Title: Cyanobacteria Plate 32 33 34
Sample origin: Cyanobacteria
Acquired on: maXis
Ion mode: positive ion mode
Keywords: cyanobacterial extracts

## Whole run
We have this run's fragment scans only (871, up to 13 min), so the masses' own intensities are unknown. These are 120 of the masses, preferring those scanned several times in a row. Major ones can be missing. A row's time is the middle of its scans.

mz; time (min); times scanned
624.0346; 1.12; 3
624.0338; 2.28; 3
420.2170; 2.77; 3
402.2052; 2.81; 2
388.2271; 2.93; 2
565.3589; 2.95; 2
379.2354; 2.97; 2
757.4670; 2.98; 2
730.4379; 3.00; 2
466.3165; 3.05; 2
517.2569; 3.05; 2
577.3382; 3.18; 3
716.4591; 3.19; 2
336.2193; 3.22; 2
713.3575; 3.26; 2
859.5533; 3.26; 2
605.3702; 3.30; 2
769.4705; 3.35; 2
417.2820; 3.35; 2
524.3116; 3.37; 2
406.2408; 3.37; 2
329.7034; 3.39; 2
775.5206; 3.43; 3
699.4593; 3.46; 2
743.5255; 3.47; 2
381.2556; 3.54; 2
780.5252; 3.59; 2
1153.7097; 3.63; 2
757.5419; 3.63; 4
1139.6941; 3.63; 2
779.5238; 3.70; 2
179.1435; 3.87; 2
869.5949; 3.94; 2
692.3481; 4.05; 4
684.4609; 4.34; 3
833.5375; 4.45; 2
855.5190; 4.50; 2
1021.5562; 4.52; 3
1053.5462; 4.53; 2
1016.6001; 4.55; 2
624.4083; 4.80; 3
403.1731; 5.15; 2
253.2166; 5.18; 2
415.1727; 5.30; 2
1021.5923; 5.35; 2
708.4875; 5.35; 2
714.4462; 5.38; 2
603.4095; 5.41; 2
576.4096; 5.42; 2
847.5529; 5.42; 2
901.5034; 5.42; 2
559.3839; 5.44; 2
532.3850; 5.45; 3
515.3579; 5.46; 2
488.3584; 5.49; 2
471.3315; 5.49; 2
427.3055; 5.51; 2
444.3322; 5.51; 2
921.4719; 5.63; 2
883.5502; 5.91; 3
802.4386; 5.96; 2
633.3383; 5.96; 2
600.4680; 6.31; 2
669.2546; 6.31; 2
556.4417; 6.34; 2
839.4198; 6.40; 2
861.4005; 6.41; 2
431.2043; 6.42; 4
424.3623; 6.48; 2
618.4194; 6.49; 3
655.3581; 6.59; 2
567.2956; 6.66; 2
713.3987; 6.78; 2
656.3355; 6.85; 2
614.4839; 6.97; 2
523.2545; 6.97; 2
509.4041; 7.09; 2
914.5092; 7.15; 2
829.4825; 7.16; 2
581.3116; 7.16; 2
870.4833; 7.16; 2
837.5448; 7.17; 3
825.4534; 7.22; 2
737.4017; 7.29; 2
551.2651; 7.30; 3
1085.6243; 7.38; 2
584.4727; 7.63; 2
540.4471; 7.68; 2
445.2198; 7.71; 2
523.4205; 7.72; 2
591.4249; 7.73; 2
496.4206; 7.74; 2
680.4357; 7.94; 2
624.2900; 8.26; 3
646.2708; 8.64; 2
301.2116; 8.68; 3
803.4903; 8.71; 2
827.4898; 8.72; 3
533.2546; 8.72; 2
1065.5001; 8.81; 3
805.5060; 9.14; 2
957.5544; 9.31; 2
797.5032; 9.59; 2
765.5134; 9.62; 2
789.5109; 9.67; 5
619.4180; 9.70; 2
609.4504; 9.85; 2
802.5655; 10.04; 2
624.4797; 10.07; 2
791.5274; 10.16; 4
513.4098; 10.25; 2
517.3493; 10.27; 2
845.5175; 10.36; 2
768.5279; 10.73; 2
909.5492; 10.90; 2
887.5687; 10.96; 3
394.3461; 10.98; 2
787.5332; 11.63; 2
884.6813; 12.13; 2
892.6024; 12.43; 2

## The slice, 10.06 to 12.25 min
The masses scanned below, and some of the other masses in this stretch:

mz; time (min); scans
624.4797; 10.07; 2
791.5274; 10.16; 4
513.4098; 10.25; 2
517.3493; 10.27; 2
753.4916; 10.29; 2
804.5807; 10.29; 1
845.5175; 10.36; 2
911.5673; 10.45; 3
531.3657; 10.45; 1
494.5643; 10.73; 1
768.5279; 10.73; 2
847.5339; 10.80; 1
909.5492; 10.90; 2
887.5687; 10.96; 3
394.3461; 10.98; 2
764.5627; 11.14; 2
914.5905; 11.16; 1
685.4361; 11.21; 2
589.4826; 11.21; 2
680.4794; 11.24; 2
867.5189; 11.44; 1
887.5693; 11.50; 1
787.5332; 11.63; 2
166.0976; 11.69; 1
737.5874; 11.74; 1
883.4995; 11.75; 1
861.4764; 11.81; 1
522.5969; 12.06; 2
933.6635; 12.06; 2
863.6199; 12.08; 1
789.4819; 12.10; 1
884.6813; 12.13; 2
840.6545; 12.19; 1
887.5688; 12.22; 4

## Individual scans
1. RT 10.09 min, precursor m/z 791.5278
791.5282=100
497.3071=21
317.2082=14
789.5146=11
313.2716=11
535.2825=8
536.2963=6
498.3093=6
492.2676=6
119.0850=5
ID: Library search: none. No confident formula. Low-mass fragments fit 119.0850 C9H11+.

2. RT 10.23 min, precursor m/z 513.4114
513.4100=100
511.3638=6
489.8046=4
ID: The ion is C28H58NaO6+. Another ion of the same compound would help confirm this.

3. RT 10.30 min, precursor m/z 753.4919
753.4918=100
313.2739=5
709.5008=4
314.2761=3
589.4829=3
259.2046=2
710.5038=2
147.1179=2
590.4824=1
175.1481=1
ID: Tentatively the lipid PI O-29:1 (C38H73O12P, [M+H]+). A better scan would help confirm this. Estimated probability 0.66.
Peak formulas, by exact mass:
- 753.4918 C38H74O12P+ precursor
- 709.5008 C37H74O10P+ (loss of CO2)
- 590.4824 C37H67O3P+•
- 589.4829 C37H65O5+
- 313.2739 C19H37O3+
- 259.2046 C18H27O+
- 175.1481 C13H19+

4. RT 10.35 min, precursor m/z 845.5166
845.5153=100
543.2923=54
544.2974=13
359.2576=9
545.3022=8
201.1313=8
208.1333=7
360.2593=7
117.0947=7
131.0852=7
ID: Tentative composition C49H74NaO10+. A better scan would help confirm this. Estimated probability 0.80.
Peak formulas, by exact mass:
- 845.5153 C49H74NaO10+ precursor
- 131.0852 C10H11+

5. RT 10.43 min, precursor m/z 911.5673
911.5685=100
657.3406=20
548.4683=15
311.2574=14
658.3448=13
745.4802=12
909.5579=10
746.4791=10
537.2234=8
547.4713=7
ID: Tentative composition C49H84O13P+. A better scan would help confirm this. Estimated probability 0.73.
Peak formulas, by exact mass:
- 911.5685 C49H84O13P+ precursor
- 745.4802 C43H70O8P+ (loss of C6H14O5)
- 658.3448 C33H55O11P+•
- 657.3406 C33H54O11P+
- 547.4713 C35H63O4+
- 537.2234 C27H38O9P+
- 311.2574 C19H35O3+

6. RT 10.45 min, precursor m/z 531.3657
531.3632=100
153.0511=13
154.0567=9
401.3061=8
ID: Tentative composition C30H52NaO6+. Estimated probability 0.80.
Peak formulas, by exact mass:
- 531.3632 C30H52NaO6+ precursor
- 401.3061 C26H41O3+
- 153.0511 C6H10NaO3+

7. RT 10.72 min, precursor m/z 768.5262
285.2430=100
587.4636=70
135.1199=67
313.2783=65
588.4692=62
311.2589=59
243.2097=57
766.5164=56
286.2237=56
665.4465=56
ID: Tentative composition C42H74NO11+. Estimated probability 0.68.
Peak formulas, by exact mass:
- 665.4465 C37H63NO9+•
- 587.4636 C37H63O5+ (loss of C5H11NO6)
- 313.2783 C22H35N+•
- 311.2589 C19H35O3+
- 285.2430 C17H33O3+
- 243.2097 C18H27+

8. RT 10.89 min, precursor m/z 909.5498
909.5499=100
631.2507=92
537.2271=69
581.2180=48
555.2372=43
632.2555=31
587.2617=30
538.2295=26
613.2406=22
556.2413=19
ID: Tentative composition C55H74N4NaO6+. Estimated probability 0.58.
Peak formulas, by exact mass:
- 909.5499 C55H74N4NaO6+ precursor
- 613.2406 C35H34N4NaO5+
- 581.2180 C34H30N4NaO4+

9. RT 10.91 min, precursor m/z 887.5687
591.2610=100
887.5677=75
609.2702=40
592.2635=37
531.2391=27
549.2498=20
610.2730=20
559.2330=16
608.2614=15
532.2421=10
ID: Tentative composition C55H75N4O6+. Estimated probability 0.77. Class: Tetrapyrroles and derivatives. A better scan would help confirm this.
Peak formulas, by exact mass:
- 887.5677 C55H75N4O6+ precursor
- 609.2702 C35H37N4O6+
- 608.2614 C35H36N4O6+•
- 591.2610 C35H35N4O5+
- 559.2330 C34H31N4O4+
- 549.2498 C33H33N4O4+
- 531.2391 C33H31N4O3+
Possible structures for C55H74N4O6 [M+H]+ (probability):
- Bacteriochlorophyll B, CC=C1c2cc3[nH]c4c(c3C)C(=O)C(C(=O)OC)c4c3nc(cc4[nH]c(cc(n2)C1C)c(C(C)=O)c4C)C(C)C3CCC(=O)OCC=C(C)CCCC(C)CCCC(C)CCCC(C)C (0.17)
- C=Cc1c2[nH]c(c1C)C=C1NC(=C3c4[nH]c(c(C)c4C(=O)C3C(=O)OC)C=c3[nH]c(c(C=O)c3CC)=C2)C(CCC(=O)OCC=C(C)CCCC(C)CCCC(C)CCCC(C)C)C1C (0.03)
- not listed (0.80)

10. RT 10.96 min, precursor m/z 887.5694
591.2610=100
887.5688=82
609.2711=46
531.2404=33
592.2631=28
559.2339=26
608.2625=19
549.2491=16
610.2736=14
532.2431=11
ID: Tentative composition C55H75N4O6+. Estimated probability 0.78. Class: Tetrapyrroles and derivatives. A better scan would help confirm this.
Peak formulas, by exact mass:
- 887.5688 C55H75N4O6+ precursor
- 609.2711 C35H37N4O6+
- 608.2625 C35H36N4O6+•
- 591.2610 C35H35N4O5+
- 559.2339 C34H31N4O4+
- 549.2491 C33H33N4O4+
- 531.2404 C33H31N4O3+
Possible structures for C55H74N4O6 [M+H]+ (probability):
- Bacteriochlorophyll B, CC=C1c2cc3[nH]c4c(c3C)C(=O)C(C(=O)OC)c4c3nc(cc4[nH]c(cc(n2)C1C)c(C(C)=O)c4C)C(C)C3CCC(=O)OCC=C(C)CCCC(C)CCCC(C)CCCC(C)C (0.17)
- C=Cc1c2[nH]c(c1C)C=C1NC(=C3c4[nH]c(c(C)c4C(=O)C3C(=O)OC)C=c3[nH]c(c(C=O)c3CC)=C2)C(CCC(=O)OCC=C(C)CCCC(C)CCCC(C)CCCC(C)C)C1C (0.03)
- not listed (0.80)

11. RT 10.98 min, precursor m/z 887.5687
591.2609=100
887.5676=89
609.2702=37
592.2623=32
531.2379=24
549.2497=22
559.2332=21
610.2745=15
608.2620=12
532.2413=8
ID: Tentative composition C55H75N4O6+. Estimated probability 0.78. Class: Tetrapyrroles and derivatives. A better scan would help confirm this.
Peak formulas, by exact mass:
- 887.5676 C55H75N4O6+ precursor
- 609.2702 C35H37N4O6+
- 608.2620 C35H36N4O6+•
- 591.2609 C35H35N4O5+
- 559.2332 C34H31N4O4+
- 549.2497 C33H33N4O4+
- 531.2379 C33H31N4O3+
Possible structures for C55H74N4O6 [M+H]+ (probability):
- Bacteriochlorophyll B, CC=C1c2cc3[nH]c4c(c3C)C(=O)C(C(=O)OC)c4c3nc(cc4[nH]c(cc(n2)C1C)c(C(C)=O)c4C)C(C)C3CCC(=O)OCC=C(C)CCCC(C)CCCC(C)CCCC(C)C (0.17)
- C=Cc1c2[nH]c(c1C)C=C1NC(=C3c4[nH]c(c(C)c4C(=O)C3C(=O)OC)C=c3[nH]c(c(C=O)c3CC)=C2)C(CCC(=O)OCC=C(C)CCCC(C)CCCC(C)CCCC(C)C)C1C (0.03)
- not listed (0.80)

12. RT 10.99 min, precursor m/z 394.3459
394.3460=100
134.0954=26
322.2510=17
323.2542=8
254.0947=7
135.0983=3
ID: [M+H]+ of C28H43N; best candidate, uncertain: DODPA, CC(C)(C)CC(C)(C)c1ccc(Nc2ccc(C(C)(C)CC(C)(C)C)cc2)cc1. Estimated probability 0.56. Class: Benzene and substituted derivatives.
Peak formulas, by exact mass:
- 394.3460 C28H44N+ precursor
- 322.2510 C23H32N+ (loss of C5H12)
- 134.0954 C9H12N+
Possible structures for C28H43N [M+H]+ (probability):
- DODPA, CC(C)(C)CC(C)(C)c1ccc(Nc2ccc(C(C)(C)CC(C)(C)C)cc2)cc1 (0.56)
- CCC(C)(C)C(C)(C)c1ccc(Nc2ccc(C(C)(C)C(C)(C)CC)cc2)cc1 (0.05)
- CCCCCC(C)(C)c1ccc(Nc2ccc(C(C)(C)CCCCC)cc2)cc1 (0.03)
- not listed (0.36)

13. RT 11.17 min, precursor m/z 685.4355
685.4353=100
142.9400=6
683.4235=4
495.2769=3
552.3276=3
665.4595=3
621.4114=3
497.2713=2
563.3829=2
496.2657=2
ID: Tentative composition C42H63NaO4P+. Another ion of the same compound would help confirm this.

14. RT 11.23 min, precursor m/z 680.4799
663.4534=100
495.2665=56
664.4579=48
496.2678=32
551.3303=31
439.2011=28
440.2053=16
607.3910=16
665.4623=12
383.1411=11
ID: Likely Tris(2,4-di-tert-butylphenyl)phosphate, CC(C)(C)c1ccc(OP(=O)(Oc2ccc(C(C)(C)C)cc2C(C)(C)C)Oc2ccc(C(C)(C)C)cc2C(C)(C)C)c(C(C)(C)C)c1 (C42H63O4P, [M+NH4]+). Estimated probability 0.79. Class: Organic phosphoric acids and derivatives.
Peak formulas, by exact mass:
- 663.4534 C42H64O4P+ (loss of NH3)
- 607.3910 C38H56O4P+ (loss of C4H11N)
- 551.3303 C34H48O4P+ (loss of C8H19N)
- 495.2665 C30H40O4P+ (loss of C12H27N)
- 439.2011 C26H32O4P+
- 383.1411 C22H24O4P+
Possible structures for C42H63O4P [M+NH4]+ (probability):
- Tris(2,4-di-tert-butylphenyl)phosphate, CC(C)(C)c1ccc(OP(=O)(Oc2ccc(C(C)(C)C)cc2C(C)(C)C)Oc2ccc(C(C)(C)C)cc2C(C)(C)C)c(C(C)(C)C)c1 (0.79)
- not listed (0.21)

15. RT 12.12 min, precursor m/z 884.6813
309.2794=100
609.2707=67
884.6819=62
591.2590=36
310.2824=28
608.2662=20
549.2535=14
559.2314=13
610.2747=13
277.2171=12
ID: Tentative composition C50H94NO11+. A better scan would help confirm this. Much of the strong signal is not assigned to this ion.

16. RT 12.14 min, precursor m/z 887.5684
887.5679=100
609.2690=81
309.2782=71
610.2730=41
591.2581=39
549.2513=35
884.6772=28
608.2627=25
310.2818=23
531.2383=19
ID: Tentative composition C55H75N4O6+. Estimated probability 0.57. Class: Tetrapyrroles and derivatives.
Peak formulas, by exact mass:
- 887.5679 C55H75N4O6+ precursor
- 609.2690 C35H37N4O6+
- 608.2627 C35H36N4O6+•
- 591.2581 C35H35N4O5+
- 549.2513 C33H33N4O4+
- 531.2383 C33H31N4O3+
- 309.2782 C20H37O2+
Possible structures for C55H74N4O6 [M+H]+ (probability):
- Bacteriochlorophyll B, CC=C1c2cc3[nH]c4c(c3C)C(=O)C(C(=O)OC)c4c3nc(cc4[nH]c(cc(n2)C1C)c(C(C)=O)c4C)C(C)C3CCC(=O)OCC=C(C)CCCC(C)CCCC(C)CCCC(C)C (0.15)
- C=Cc1c(=CO)c2cc3nc(c4c5nc(cc6[nH]c(cc1[nH]2)c(C)c6CC)=C(C)C5=C(O)C4C(=O)OC)C(CCC(=O)OCC=C(C)CCCC(C)CCCC(C)CCCC(C)C)C3C (0.04)
- C=Cc1c2[nH]c(c1C)C=C1NC(=C3c4[nH]c(c(C)c4C(=O)C3C(=O)OC)C=c3[nH]c(c(C=O)c3CC)=C2)C(CCC(=O)OCC=C(C)CCCC(C)CCCC(C)CCCC(C)C)C1C (0.04)
- not listed (0.77)

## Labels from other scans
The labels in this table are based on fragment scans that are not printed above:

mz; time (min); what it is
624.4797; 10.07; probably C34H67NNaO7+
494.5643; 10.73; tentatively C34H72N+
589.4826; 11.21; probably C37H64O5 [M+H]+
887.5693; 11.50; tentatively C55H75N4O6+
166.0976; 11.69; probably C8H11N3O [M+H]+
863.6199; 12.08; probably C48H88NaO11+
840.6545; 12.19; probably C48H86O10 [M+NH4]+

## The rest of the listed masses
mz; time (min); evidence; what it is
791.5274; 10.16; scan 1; unknown
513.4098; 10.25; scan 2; probably C28H58NaO6+
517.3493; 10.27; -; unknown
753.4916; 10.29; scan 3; tentatively PI O-29:1, C38H73O12P [M+H]+
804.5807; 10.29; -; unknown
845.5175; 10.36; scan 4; tentatively C49H74NaO10+
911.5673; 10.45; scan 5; tentatively C49H84O13P+
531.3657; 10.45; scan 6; tentatively C30H52NaO6+
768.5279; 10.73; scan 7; tentatively C42H74NO11+
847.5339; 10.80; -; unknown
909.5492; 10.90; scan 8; tentatively C55H74N4NaO6+
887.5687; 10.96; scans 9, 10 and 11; tentatively C55H75N4O6+
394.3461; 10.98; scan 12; tentatively DODPA, C28H43N [M+H]+, usually a lab contaminant
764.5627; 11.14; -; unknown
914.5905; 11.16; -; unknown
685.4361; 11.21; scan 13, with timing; probably [M+Na]+ of the molecule that gives 680.4794 (likely Tris(2,4-di-tert-butylphenyl)phosphate), usually a lab contaminant
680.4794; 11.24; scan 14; likely Tris(2,4-di-tert-butylphenyl)phosphate, C42H63O4P [M+NH4]+, usually a lab contaminant
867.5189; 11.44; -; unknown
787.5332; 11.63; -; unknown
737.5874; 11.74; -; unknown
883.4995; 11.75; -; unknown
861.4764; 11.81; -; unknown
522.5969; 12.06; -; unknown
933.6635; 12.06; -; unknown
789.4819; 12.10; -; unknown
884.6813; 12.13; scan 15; tentatively C50H94NO11+ (the spectrum may be mixed)
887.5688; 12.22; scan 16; tentatively C55H75N4O6+

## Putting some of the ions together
- At 11.24 min, 2 masses probably come from one molecule, likely Tris(2,4-di-tert-butylphenyl)phosphate (C42H63O4P), usually a lab contaminant: 680.4794 [M+NH4]+ and 685.4361 [M+Na]+.